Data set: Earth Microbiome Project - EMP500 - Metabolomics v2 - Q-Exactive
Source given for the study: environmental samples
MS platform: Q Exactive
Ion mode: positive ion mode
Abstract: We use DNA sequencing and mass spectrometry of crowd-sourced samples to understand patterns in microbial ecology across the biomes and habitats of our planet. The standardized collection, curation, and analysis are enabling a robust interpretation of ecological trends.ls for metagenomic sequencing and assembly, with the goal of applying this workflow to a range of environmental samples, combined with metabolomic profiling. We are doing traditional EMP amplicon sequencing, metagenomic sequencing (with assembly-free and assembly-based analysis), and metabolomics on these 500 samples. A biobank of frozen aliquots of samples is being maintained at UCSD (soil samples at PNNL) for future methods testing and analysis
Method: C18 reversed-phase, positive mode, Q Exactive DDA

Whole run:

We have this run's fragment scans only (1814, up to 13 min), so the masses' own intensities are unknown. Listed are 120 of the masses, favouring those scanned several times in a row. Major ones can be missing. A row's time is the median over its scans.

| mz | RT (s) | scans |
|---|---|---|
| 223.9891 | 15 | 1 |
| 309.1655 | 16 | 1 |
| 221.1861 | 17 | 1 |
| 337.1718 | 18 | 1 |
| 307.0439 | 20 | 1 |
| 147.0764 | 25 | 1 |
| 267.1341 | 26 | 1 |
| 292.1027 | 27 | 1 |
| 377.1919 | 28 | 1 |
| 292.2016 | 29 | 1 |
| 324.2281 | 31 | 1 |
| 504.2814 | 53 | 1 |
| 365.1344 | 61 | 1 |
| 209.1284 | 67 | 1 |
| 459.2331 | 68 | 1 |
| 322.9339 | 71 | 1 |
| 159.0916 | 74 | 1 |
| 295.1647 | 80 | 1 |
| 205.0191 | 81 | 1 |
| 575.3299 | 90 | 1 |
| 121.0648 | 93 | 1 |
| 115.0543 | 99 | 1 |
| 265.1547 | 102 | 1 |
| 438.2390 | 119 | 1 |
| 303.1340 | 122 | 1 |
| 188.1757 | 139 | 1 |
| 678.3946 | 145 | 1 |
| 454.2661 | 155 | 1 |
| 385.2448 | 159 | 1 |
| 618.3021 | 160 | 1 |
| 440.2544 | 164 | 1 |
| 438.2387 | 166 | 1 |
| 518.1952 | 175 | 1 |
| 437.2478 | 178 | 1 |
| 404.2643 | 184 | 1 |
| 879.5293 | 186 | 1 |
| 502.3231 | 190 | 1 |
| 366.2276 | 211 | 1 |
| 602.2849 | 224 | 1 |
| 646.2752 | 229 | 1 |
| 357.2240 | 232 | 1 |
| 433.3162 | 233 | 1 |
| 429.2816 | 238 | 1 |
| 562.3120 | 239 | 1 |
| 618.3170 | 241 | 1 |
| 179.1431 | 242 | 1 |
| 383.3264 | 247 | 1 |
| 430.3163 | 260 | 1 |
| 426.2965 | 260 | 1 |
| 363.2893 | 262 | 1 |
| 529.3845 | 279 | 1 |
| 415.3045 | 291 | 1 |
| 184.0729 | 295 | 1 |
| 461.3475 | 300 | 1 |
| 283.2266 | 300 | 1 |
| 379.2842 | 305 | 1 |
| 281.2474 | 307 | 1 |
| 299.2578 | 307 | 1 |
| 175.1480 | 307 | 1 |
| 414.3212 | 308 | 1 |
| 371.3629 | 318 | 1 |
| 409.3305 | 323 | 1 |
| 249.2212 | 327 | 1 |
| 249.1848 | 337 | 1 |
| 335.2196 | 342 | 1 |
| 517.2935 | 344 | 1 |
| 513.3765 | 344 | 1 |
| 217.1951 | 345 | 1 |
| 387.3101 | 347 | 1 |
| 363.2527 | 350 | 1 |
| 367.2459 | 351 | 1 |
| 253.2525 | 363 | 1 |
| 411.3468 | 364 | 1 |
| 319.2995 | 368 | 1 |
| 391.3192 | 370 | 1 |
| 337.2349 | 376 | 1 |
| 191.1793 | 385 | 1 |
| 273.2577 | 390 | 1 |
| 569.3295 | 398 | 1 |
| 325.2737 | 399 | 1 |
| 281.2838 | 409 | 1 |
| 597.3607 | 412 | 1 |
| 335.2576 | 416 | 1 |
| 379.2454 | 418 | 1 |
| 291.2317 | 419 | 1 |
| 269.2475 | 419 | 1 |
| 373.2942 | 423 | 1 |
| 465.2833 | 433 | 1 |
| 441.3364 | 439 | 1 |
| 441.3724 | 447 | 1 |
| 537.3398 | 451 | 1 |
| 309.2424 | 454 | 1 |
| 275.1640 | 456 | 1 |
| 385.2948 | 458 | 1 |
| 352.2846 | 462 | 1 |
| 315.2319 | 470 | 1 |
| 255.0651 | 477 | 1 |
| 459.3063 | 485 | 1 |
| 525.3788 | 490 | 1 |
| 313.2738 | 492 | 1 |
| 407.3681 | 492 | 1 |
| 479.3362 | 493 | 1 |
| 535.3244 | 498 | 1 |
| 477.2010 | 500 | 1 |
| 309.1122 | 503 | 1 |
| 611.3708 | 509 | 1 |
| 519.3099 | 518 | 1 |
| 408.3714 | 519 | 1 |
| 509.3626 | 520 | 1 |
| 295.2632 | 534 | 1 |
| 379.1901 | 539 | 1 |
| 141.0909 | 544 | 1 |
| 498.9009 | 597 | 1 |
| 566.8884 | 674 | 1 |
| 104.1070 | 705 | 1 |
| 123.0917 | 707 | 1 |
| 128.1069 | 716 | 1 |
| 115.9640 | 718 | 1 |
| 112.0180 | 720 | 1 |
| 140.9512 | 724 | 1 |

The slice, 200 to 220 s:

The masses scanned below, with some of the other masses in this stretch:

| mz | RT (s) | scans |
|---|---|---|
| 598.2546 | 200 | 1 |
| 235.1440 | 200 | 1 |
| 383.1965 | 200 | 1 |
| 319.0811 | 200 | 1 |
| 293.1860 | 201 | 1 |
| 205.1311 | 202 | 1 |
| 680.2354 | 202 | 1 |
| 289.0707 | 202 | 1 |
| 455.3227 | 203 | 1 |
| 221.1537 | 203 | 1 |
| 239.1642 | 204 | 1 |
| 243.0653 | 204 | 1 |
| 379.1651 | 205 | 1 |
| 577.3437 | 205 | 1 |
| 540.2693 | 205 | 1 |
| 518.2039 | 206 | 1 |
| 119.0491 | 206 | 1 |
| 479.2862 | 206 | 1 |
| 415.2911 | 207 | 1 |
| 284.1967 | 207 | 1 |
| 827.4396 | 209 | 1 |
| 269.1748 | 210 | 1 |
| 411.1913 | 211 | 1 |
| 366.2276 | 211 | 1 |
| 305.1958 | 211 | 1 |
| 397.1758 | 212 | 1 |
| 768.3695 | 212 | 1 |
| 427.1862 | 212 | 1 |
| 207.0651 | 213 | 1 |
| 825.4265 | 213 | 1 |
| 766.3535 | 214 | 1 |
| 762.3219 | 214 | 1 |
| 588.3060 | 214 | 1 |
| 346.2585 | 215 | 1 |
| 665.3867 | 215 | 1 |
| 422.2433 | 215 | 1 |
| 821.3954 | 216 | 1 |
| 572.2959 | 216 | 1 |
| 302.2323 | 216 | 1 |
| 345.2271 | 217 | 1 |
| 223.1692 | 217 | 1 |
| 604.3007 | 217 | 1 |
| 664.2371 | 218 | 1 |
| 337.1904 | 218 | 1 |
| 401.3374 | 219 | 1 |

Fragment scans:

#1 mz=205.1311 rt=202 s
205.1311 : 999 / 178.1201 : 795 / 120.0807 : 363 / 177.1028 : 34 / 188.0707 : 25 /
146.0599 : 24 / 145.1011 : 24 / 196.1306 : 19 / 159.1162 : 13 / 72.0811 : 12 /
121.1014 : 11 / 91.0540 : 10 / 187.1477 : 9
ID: Ion formula C10H18N2NaO+; adduct and structure open. A better scan would help confirm this.
Peak formulas, by exact mass:
- m/z 205.1311 C10H18N2NaO+ (precursor)
- m/z 178.1201 C9H17NNaO+ (loss of HCN)
- m/z 120.0807 C8H10N+

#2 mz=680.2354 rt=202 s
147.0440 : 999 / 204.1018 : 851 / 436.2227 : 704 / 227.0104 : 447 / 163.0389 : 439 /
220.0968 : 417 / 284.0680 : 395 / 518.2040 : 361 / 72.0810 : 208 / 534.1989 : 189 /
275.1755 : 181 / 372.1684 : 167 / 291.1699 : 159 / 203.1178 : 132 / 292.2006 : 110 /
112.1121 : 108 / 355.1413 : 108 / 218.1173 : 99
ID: Fragments with one fitting formula: 112.1121 C7H14N+, 72.0810 C4H10N+.

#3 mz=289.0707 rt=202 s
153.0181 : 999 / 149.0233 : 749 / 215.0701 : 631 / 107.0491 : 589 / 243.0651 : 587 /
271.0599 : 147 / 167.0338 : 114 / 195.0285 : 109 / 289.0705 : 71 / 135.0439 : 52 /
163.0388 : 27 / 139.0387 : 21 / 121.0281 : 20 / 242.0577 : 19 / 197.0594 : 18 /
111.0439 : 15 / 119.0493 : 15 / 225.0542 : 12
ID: Dihydrokaempferol, C15H12O6, [M+H]+, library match (level 2). SMILES O=C1c2c(O)cc(O)cc2OC(c2ccc(O)cc2)C1O.
Peak formulas, by exact mass:
- m/z 289.0705 C15H13O6+ (precursor)
- m/z 271.0599 C15H11O5+ (loss of H2O)
- m/z 243.0651 C14H11O4+ (loss of CH2O2)
- m/z 215.0701 C13H11O3+ (loss of C2H2O3)
- m/z 197.0594 C13H9O2+ (loss of C2H4O4)
- m/z 195.0285 C9H7O5+ (*C1Oc2cc(O)cc(O)c2C(=O)C1O)
- m/z 167.0338 C8H7O4+
- m/z 153.0181 C7H5O4+
- m/z 149.0233 C8H5O3+
- m/z 135.0439 C8H7O2+
- m/z 121.0281 C7H5O2+
- m/z 107.0491 C7H7O+

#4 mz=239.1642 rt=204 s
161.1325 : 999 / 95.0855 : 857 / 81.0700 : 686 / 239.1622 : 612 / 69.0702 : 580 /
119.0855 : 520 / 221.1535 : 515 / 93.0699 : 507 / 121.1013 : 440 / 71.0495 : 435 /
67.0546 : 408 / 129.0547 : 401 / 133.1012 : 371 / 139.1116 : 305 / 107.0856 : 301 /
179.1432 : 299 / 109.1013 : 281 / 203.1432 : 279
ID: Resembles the [M+H]+ spectrum of 1-methyl-4-(6-methylhept-5-en-2-yl)-2,3-dioxabicyclo[2.2.2]oct-5-ene (CC(C)=CCCC(C)C12C=CC(C)(CC1)OO2, m/z 237.1849); the precursor differs by +O -CH2. Likely C14H22O3, observed as [M+H]+. Treat the relationship as a lead only.
Peak formulas, by exact mass:
- m/z 239.1622 C14H23O3+ (precursor)
- m/z 221.1535 C14H21O2+ (loss of H2O)
- m/z 203.1432 C14H19O+ (loss of 2 H2O)
- m/z 179.1432 C12H19O+ (loss of C2H4O2)
- m/z 161.1325 C12H17+ (loss of C2H6O3)
- m/z 139.1116 C9H15O+
- m/z 133.1012 C10H13+
- m/z 119.0855 C9H11+
- m/z 109.1013 C8H13+
- m/z 107.0856 C8H11+
- m/z 95.0855 C7H11+
- m/z 93.0699 C7H9+
- m/z 81.0700 C6H9+
- m/z 71.0495 C4H7O+
- m/z 69.0702 C5H9+
- m/z 67.0546 C5H7+

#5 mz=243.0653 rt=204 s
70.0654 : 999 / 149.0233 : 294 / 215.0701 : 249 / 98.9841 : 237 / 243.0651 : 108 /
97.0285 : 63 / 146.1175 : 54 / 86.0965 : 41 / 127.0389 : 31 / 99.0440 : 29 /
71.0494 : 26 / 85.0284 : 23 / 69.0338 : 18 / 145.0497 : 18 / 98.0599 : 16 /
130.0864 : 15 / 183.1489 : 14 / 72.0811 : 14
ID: Neutral losses: CO to 215.0701. Fragments with one fitting formula: 97.0285 C5H5O2+, 70.0654 C4H8N+.

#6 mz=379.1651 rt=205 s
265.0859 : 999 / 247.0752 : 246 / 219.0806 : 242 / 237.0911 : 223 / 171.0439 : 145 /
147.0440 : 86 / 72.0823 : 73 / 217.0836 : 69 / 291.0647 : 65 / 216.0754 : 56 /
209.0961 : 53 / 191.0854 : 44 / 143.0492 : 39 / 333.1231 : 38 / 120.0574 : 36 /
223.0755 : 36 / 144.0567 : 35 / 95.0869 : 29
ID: Best ion formula, uncertain: C22H23N2O4+.
Peak formulas, by exact mass:
- m/z 291.0647 C18H11O4+ (loss of C4H12N2)
- m/z 265.0859 C17H13O3+
- m/z 247.0752 C17H11O2+
- m/z 237.0911 C16H13O2+
- m/z 219.0806 C16H11O+
- m/z 209.0961 C15H13O+
- m/z 191.0854 C15H11+
- m/z 171.0439 C11H7O2+
- m/z 147.0440 C9H7O2+

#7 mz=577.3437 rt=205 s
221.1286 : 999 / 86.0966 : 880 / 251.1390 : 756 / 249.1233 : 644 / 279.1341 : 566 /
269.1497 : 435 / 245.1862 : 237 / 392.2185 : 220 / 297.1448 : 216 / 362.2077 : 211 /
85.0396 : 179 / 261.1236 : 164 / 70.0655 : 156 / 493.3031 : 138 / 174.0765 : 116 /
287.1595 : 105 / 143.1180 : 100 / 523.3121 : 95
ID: Fragments with one fitting formula: 174.0765 C7H12NO4+, 143.1180 C7H15N2O+, 86.0966 C5H12N+, 85.0396 C3H5N2O+, 70.0655 C4H8N+. Ranked ion formulas (unconfirmed): C26H49N4O10+, score 0.23.

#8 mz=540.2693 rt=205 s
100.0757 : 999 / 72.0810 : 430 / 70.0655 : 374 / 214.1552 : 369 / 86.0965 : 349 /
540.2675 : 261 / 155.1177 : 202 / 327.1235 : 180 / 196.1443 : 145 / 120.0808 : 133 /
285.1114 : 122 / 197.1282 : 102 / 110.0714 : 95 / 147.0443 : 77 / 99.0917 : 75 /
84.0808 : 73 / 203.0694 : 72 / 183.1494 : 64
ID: C29H38N3O7+; most likely C29H37N3O7 as [M+H]+. No structure assigned. A better scan would help confirm this.
Peak formulas, by exact mass:
- m/z 540.2675 C29H38N3O7+ (precursor)
- m/z 327.1235 C19H19O5+
- m/z 285.1114 C17H17O4+
- m/z 214.1552 C10H20N3O2+
- m/z 203.0694 C12H11O3+
- m/z 197.1282 C10H17N2O2+
- m/z 196.1443 C10H18N3O+
- m/z 183.1494 C10H19N2O+
- m/z 155.1177 C8H15N2O+
- m/z 147.0443 C9H7O2+
- m/z 120.0808 C8H10N+
- m/z 110.0714 C5H8N3+
- m/z 100.0757 C5H10NO+
- m/z 99.0917 C5H11N2+
- m/z 86.0965 C5H12N+
- m/z 84.0808 C5H10N+
- m/z 72.0810 C4H10N+
- m/z 70.0655 C4H8N+

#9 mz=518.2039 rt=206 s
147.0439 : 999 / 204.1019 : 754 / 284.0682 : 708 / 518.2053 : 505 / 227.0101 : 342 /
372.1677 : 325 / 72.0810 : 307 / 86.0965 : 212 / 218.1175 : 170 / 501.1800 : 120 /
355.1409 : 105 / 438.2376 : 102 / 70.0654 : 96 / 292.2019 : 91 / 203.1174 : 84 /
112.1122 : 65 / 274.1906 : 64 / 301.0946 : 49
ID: Neutral losses: HPO3 to 438.2376. Fragments with one fitting formula: 112.1122 C7H14N+, 86.0965 C5H12N+, 72.0810 C4H10N+, 70.0654 C4H8N+. Ranked ion formulas (unconfirmed): C25H33N3O7P+, score 0.24.

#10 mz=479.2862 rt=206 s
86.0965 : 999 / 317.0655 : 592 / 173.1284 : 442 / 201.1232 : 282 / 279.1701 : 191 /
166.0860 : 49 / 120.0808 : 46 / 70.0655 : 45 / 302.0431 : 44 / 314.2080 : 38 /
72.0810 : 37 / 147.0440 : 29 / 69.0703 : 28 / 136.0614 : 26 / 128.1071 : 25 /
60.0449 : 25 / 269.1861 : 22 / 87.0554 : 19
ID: C24H39N4O6+; most likely C24H38N4O6 as [M+H]+. No structure assigned. Class: Polypeptides.
Candidates for C24H38N4O6 [M+H]+, with the chance of each:
- 0.14 CCC(C)C(NC(=O)C(NC(=O)C(N)C(C)O)C(C)C)C(=O)NC(Cc1ccccc1)C(=O)O (in silico)
- 0.05 CC(C)CC(NC(=O)C(NC(=O)C(N)C(C)O)C(C)C)C(=O)NC(Cc1ccccc1)C(=O)O (in silico)
- 0.81 not listed
Peak formulas, by exact mass:
- m/z 279.1701 C15H23N2O3+
- m/z 201.1232 C9H17N2O3+
- m/z 173.1284 C8H17N2O2+
- m/z 166.0860 C9H12NO2+
- m/z 120.0808 C8H10N+
- m/z 86.0965 C5H12N+
- m/z 70.0655 C4H8N+

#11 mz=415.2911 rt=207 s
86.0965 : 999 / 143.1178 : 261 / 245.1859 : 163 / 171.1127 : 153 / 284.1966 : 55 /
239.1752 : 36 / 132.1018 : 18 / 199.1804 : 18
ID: [M+H]+ of C20H38N4O5; a weak lead is CC(C)CC(NC(=O)C(CC(C)C)NC(=O)C(NC(=O)C(C)N)C(C)C)C(=O)O or something close to it. Class: Polypeptides.
Peak formulas, by exact mass:
- m/z 284.1966 C14H26N3O3+
- m/z 245.1859 C12H25N2O3+
- m/z 171.1127 C8H15N2O2+
- m/z 143.1178 C7H15N2O+
- m/z 86.0965 C5H12N+

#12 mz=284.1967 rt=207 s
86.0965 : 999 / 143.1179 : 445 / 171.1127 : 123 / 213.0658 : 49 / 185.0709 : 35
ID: C14H26N3O3+; most likely C14H25N3O3 as [M+H]+. No structure assigned. Class: Carboxylic acids and derivatives.
Candidates for C14H25N3O3 [M+H]+, with the chance of each:
- 0.06 CCC(C)C1NC(=O)CNC(=O)C(C(C)CC)NC1=O (in silico)
- 0.04 CCC(C)C1NC(=O)CNC(=O)C(CC(C)C)NC1=O (in silico)
- 0.90 not listed
Peak formulas, by exact mass:
- m/z 171.1127 C8H15N2O2+
- m/z 143.1179 C7H15N2O+
- m/z 86.0965 C5H12N+

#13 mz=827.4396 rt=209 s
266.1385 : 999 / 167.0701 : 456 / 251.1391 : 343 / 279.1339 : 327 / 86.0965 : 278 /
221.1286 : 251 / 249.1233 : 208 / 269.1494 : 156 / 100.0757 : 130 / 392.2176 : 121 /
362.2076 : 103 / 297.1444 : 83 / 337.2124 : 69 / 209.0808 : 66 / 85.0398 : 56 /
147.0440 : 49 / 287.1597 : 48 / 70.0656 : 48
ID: Fragments with one fitting formula: 100.0757 C5H10NO+, 86.0965 C5H12N+, 85.0398 C3H5N2O+.

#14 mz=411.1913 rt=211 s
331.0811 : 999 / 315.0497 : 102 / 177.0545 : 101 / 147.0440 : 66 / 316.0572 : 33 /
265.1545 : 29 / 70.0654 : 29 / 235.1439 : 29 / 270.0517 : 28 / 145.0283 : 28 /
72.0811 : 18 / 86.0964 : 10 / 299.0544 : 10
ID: Ion formula C23H27N2O5+; adduct and structure open. A better scan would help confirm this. Some main peaks are unassigned, so the spectrum may be mixed.

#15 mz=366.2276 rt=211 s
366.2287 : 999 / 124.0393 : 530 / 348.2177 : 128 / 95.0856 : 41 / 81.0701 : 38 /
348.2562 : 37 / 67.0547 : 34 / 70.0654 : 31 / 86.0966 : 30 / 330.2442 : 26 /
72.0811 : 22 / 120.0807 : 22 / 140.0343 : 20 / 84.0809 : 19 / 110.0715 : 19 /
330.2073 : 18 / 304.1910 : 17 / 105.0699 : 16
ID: Ion formula C20H32NO5+; adduct and structure open.
Peak formulas, by exact mass:
- m/z 366.2287 C20H32NO5+ (precursor)
- m/z 348.2177 C20H30NO4+ (loss of H2O)
- m/z 124.0393 C6H6NO2+
- m/z 120.0807 C8H10N+
- m/z 95.0856 C7H11+
- m/z 86.0966 C5H12N+
- m/z 81.0701 C6H9+
- m/z 72.0811 C4H10N+
- m/z 70.0654 C4H8N+
- m/z 67.0547 C5H7+

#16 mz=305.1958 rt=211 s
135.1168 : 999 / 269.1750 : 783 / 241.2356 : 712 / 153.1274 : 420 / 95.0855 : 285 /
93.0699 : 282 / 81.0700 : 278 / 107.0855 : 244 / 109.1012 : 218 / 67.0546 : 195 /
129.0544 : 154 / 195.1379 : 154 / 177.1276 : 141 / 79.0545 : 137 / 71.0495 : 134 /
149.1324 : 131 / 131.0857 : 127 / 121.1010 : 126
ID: C15H29O6+; most likely C15H28O6 as [M+H]+. No structure assigned.
Peak formulas, by exact mass:
- m/z 269.1750 C15H25O4+ (loss of 2 H2O)
- m/z 195.1379 C12H19O2+
- m/z 177.1276 C12H17O+
- m/z 153.1274 C10H17O+
- m/z 149.1324 C11H17+
- m/z 131.0857 C10H11+
- m/z 129.0544 C6H9O3+
- m/z 109.1012 C8H13+
- m/z 107.0855 C8H11+
- m/z 95.0855 C7H11+
- m/z 93.0699 C7H9+
- m/z 81.0700 C6H9+
- m/z 79.0545 C6H7+
- m/z 71.0495 C4H7O+
- m/z 67.0546 C5H7+

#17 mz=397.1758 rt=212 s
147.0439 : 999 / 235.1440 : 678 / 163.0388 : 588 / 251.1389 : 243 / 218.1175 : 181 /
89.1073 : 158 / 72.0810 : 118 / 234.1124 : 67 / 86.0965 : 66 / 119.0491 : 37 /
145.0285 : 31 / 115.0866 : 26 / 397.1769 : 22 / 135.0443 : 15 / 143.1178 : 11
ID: [M+H]+ of C22H24N2O5, probably O=C(C=Cc1ccc(O)cc1)NCCCCNC(=O)C=Cc1ccc(O)c(O)c1.
Candidates for C22H24N2O5 [M+H]+, with the chance of each:
- 0.75 O=C(C=Cc1ccc(O)cc1)NCCCCNC(=O)C=Cc1ccc(O)c(O)c1
- 0.25 not listed
Peak formulas, by exact mass:
- m/z 397.1769 C22H25N2O5+ (precursor)
- m/z 251.1389 C13H19N2O3+ (*NCCCCNC(=O)C=Cc1ccc(O)c(O)c1)
- m/z 235.1440 C13H19N2O2+ (*NCCCCNC(=O)C=Cc1ccc(O)cc1)
- m/z 234.1124 C13H16NO3+ (*CCCCNC(=O)C=Cc1ccc(O)c(O)c1)
- m/z 218.1175 C13H16NO2+ (*CCCCNC(=O)C=Cc1ccc(O)cc1)
- m/z 163.0388 C9H7O3+ caffeoyl acylium
- m/z 147.0439 C9H7O2+ coumaroyl acylium
- m/z 89.1073 C4H13N2+
- m/z 86.0965 C5H12N+
- m/z 72.0810 C4H10N+

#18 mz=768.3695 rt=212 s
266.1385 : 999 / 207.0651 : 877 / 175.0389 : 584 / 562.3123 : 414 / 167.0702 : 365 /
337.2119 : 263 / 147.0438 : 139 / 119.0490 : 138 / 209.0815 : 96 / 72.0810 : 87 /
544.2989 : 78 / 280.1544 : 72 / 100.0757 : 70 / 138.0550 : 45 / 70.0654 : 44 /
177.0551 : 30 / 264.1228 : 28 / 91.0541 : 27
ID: Fragments with one fitting formula: 100.0757 C5H10NO+, 72.0810 C4H10N+.

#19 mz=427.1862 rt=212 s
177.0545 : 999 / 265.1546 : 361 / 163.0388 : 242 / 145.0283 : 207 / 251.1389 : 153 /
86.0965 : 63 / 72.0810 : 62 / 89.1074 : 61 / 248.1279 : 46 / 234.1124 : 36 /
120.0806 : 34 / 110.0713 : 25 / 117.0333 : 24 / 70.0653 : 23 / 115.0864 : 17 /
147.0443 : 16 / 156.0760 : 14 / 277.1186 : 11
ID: C23H27N2O6+; most likely C23H26N2O6 as [M+H]+. No structure assigned. Class: Phenols.
Candidates for C23H26N2O6 [M+H]+, with the chance of each:
- 0.20 COc1cc(C=CC(=O)NCCCCNC(=O)C=Cc2ccc(O)c(O)c2)ccc1O (in silico)
- 0.80 not listed
Peak formulas, by exact mass:
- m/z 265.1546 C14H21N2O3+
- m/z 251.1389 C13H19N2O3+
- m/z 248.1279 C14H18NO3+
- m/z 177.0545 C10H9O3+
- m/z 163.0388 C9H7O3+
- m/z 145.0283 C9H5O2+
- m/z 89.1074 C4H13N2+
- m/z 86.0965 C5H12N+
- m/z 72.0810 C4H10N+

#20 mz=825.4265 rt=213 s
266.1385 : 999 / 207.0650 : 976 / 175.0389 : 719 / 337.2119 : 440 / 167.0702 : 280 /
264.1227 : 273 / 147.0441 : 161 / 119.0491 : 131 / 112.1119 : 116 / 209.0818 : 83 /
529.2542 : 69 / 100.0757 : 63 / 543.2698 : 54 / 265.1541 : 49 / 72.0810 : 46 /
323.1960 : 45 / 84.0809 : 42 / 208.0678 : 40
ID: Fragments with one fitting formula: 112.1119 C7H14N+, 100.0757 C5H10NO+.

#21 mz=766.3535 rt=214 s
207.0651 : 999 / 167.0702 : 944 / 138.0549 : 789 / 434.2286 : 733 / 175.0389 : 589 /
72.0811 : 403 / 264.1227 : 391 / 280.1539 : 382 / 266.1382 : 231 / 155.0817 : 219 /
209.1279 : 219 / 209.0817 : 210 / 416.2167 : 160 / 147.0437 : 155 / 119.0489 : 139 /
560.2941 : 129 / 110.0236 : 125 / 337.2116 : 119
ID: Fragments with one fitting formula: 155.0817 C7H11N2O2+, 138.0549 C7H8NO2+, 110.0236 C5H4NO2+, 72.0811 C4H10N+.

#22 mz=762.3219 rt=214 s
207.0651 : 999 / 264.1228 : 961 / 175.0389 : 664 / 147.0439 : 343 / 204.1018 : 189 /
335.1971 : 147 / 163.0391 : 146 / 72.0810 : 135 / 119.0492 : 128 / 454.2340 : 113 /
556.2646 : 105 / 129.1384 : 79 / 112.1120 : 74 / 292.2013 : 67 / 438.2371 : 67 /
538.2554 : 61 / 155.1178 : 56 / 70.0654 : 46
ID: Fragments with one fitting formula: 155.1178 C8H15N2O+, 129.1384 C7H17N2+, 112.1120 C7H14N+, 72.0810 C4H10N+.

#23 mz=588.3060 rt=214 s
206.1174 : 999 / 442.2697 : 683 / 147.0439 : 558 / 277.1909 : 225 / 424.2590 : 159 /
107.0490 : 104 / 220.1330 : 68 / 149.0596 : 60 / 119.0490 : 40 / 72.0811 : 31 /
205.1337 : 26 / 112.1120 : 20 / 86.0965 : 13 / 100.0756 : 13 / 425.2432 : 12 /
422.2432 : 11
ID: Fragments with one fitting formula: 107.0490 C7H7O+.

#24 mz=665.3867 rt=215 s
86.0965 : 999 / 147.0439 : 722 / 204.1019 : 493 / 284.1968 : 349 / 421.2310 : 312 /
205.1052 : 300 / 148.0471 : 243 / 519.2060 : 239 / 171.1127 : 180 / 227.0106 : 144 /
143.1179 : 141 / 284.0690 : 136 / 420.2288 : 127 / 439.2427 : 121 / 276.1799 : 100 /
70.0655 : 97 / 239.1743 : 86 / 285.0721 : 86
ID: Fragments with one fitting formula: 171.1127 C8H15N2O2+, 143.1179 C7H15N2O+, 86.0965 C5H12N+, 70.0655 C4H8N+.

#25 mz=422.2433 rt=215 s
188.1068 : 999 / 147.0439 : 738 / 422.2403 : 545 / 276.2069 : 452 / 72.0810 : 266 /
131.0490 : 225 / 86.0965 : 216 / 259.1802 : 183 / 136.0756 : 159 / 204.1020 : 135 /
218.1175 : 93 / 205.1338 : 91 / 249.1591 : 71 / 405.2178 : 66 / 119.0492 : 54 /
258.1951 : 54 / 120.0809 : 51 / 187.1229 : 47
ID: Ranked ion formulas (unconfirmed): C25H32N3O3+, score 0.87. The first would be C25H31N3O3 as [M+H]+. Under C25H32N3O3+: fragments: 405.2178 C25H29N2O3+, 276.2069 C16H26N3O+, 259.1802 C16H23N2O+, 249.1591 C14H21N2O2+, 218.1175 C13H16NO2+, 205.1338 C12H17N2O+, 204.1020 C12H14NO2+, 188.1068 C12H14NO+, 187.1229 C12H15N2+, 147.0439 C9H7O2+, 136.0756 C8H10NO+, 131.0490 C9H7O+, 120.0809 C8H10N+, 119.0492 C8H7O+, 86.0965 C5H12N+, 72.0810 C4H10N+. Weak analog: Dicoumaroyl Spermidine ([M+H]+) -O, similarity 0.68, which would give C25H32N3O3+.

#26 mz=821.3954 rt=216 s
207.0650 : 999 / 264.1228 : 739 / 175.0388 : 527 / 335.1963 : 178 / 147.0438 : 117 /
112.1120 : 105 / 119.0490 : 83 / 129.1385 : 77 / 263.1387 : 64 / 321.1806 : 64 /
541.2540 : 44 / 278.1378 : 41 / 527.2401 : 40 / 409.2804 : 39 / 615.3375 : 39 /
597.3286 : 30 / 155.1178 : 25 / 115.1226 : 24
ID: Fragments with one fitting formula: 129.1385 C7H17N2+, 112.1120 C7H14N+.

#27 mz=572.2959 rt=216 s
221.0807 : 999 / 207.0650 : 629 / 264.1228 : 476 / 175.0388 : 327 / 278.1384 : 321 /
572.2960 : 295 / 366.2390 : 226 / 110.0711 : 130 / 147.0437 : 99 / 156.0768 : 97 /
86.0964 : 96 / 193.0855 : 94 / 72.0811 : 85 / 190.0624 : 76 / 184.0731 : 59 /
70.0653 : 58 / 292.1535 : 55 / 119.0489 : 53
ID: C30H42N3O8+; most likely C30H41N3O8 as [M+H]+. No structure assigned.
Candidates for C30H41N3O8 [M+H]+, with the chance of each:
- 0.08 COc1cc(C=CC(=O)NCCCNCCCCNC(=O)C=Cc2cc(OC)c(OC)c(OC)c2)cc(OC)c1O (in silico)
- 0.05 COc1cc(C=CC(=O)NCCCCNCCCCNC(=O)C=Cc2cc(OC)c(O)c(OC)c2)cc(OC)c1O (in silico)
- 0.87 not listed
Peak formulas, by exact mass:
- m/z 572.2960 C30H42N3O8+ (precursor)
- m/z 366.2390 C19H32N3O4+
- m/z 292.1535 C16H22NO4+
- m/z 278.1384 C15H20NO4+
- m/z 264.1228 C14H18NO4+
- m/z 221.0807 C12H13O4+
- m/z 207.0650 C11H11O4+
- m/z 193.0855 C11H13O3+
- m/z 175.0388 C10H7O3+
- m/z 156.0768 C6H10N3O2+
- m/z 147.0437 C9H7O2+
- m/z 119.0489 C8H7O+
- m/z 110.0711 C5H8N3+
- m/z 86.0964 C5H12N+
- m/z 72.0811 C4H10N+
- m/z 70.0653 C4H8N+

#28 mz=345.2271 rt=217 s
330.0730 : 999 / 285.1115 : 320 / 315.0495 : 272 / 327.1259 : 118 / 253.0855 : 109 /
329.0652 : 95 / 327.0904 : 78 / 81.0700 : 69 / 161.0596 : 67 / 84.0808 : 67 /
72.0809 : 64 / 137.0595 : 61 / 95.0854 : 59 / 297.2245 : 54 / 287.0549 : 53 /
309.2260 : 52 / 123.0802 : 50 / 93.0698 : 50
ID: Best ion formula, uncertain: C18H33O6+. Another ion of the same compound would help confirm this.

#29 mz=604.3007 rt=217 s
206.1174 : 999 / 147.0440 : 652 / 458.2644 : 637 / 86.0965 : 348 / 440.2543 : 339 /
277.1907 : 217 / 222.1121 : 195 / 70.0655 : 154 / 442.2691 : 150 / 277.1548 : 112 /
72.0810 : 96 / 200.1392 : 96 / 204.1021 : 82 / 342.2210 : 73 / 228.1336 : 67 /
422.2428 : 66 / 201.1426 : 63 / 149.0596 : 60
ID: Fragments with one fitting formula: 86.0965 C5H12N+, 72.0810 C4H10N+, 70.0655 C4H8N+.

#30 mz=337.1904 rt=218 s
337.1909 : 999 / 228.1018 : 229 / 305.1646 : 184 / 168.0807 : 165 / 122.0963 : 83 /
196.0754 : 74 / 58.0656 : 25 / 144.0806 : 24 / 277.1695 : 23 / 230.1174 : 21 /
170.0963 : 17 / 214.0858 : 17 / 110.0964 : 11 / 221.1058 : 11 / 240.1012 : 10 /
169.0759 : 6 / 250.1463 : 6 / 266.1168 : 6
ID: Ion formula C21H25N2O2+; adduct and structure open. Class: Plumeran-type alkaloids.
Peak formulas, by exact mass:
- m/z 337.1909 C21H25N2O2+ (precursor)
- m/z 305.1646 C20H21N2O+ (loss of CH4O)
- m/z 277.1695 C19H21N2+ (loss of C2H4O2)
- m/z 240.1012 C15H14NO2+ (loss of C6H11N)
- m/z 230.1174 C14H16NO2+
- m/z 228.1018 C14H14NO2+
- m/z 214.0858 C13H12NO2+
- m/z 196.0754 C13H10NO+
- m/z 170.0963 C12H12N+
- m/z 168.0807 C12H10N+
- m/z 144.0806 C10H10N+
- m/z 122.0963 C8H12N+
- m/z 110.0964 C7H12N+
- m/z 58.0656 C3H8N+

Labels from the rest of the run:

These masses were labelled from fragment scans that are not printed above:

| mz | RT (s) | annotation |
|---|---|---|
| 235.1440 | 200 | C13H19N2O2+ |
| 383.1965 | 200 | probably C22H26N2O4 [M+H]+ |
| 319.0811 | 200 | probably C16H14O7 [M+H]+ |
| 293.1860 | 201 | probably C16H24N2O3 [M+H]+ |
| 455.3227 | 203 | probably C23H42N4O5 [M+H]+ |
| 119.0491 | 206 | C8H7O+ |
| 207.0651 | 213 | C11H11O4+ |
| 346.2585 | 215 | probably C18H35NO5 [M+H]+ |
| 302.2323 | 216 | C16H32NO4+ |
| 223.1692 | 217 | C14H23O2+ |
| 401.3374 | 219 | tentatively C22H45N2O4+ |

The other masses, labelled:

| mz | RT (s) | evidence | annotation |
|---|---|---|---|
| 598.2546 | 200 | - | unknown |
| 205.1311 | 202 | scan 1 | probably C10H18N2NaO+ |
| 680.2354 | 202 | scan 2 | unknown |
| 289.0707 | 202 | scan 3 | putatively Dihydrokaempferol, C15H12O6 [M+H]+ |
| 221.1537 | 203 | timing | probably [M+H-H2O]+ of the molecule that gives 239.1642 (C14H22O3) |
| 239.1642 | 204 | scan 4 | probably C14H22O3 [M+H]+ |
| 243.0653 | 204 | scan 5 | unknown |
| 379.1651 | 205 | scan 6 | tentatively C22H23N2O4+ |
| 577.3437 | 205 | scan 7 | unknown |
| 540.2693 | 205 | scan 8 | probably C29H37N3O7 [M+H]+ |
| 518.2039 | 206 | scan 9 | unknown |
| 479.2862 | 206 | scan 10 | probably C24H38N4O6 [M+H]+ |
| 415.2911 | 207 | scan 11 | tentatively CC(C)CC(NC(=O)C(CC(C)C)NC(=O)C(NC(=O)C(C)N)C(C)C)C(=O)O or an isomer, C20H38N4O5 [M+H]+ |
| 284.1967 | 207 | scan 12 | probably C14H25N3O3 [M+H]+ |
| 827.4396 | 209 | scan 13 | unknown |
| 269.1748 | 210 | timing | probably [M+H-2H2O]+ of the molecule that gives 305.1958 (C15H28O6) |
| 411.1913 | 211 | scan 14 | probably C23H27N2O5+ (the spectrum may be mixed) |
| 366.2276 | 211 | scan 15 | C20H32NO5+ |
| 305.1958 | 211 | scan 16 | probably C15H28O6 [M+H]+ |
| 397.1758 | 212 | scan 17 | likely O=C(C=Cc1ccc(O)cc1)NCCCCNC(=O)C=Cc1ccc(O)c(O)c1, C22H24N2O5 [M+H]+ |
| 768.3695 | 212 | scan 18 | unknown |
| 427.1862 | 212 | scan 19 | probably C23H26N2O6 [M+H]+ |
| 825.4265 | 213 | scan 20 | unknown |
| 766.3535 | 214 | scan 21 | unknown |
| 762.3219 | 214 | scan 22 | unknown |
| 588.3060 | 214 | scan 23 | unknown |
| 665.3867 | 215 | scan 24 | unknown |
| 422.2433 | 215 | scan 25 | unknown |
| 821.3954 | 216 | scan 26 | unknown |
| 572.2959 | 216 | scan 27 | probably C30H41N3O8 [M+H]+ |
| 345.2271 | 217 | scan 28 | tentatively C18H33O6+ |
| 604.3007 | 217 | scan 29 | unknown |
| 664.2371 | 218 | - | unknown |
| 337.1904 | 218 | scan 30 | C21H25N2O2+ |

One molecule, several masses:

- At 204 s, 2 masses probably come from one molecule, C14H22O3: 239.1642 [M+H]+ and 221.1537 [M+H-H2O]+.
- At 211 s, 2 masses probably come from one molecule, C15H28O6: 305.1958 [M+H]+ and 269.1748 [M+H-2H2O]+.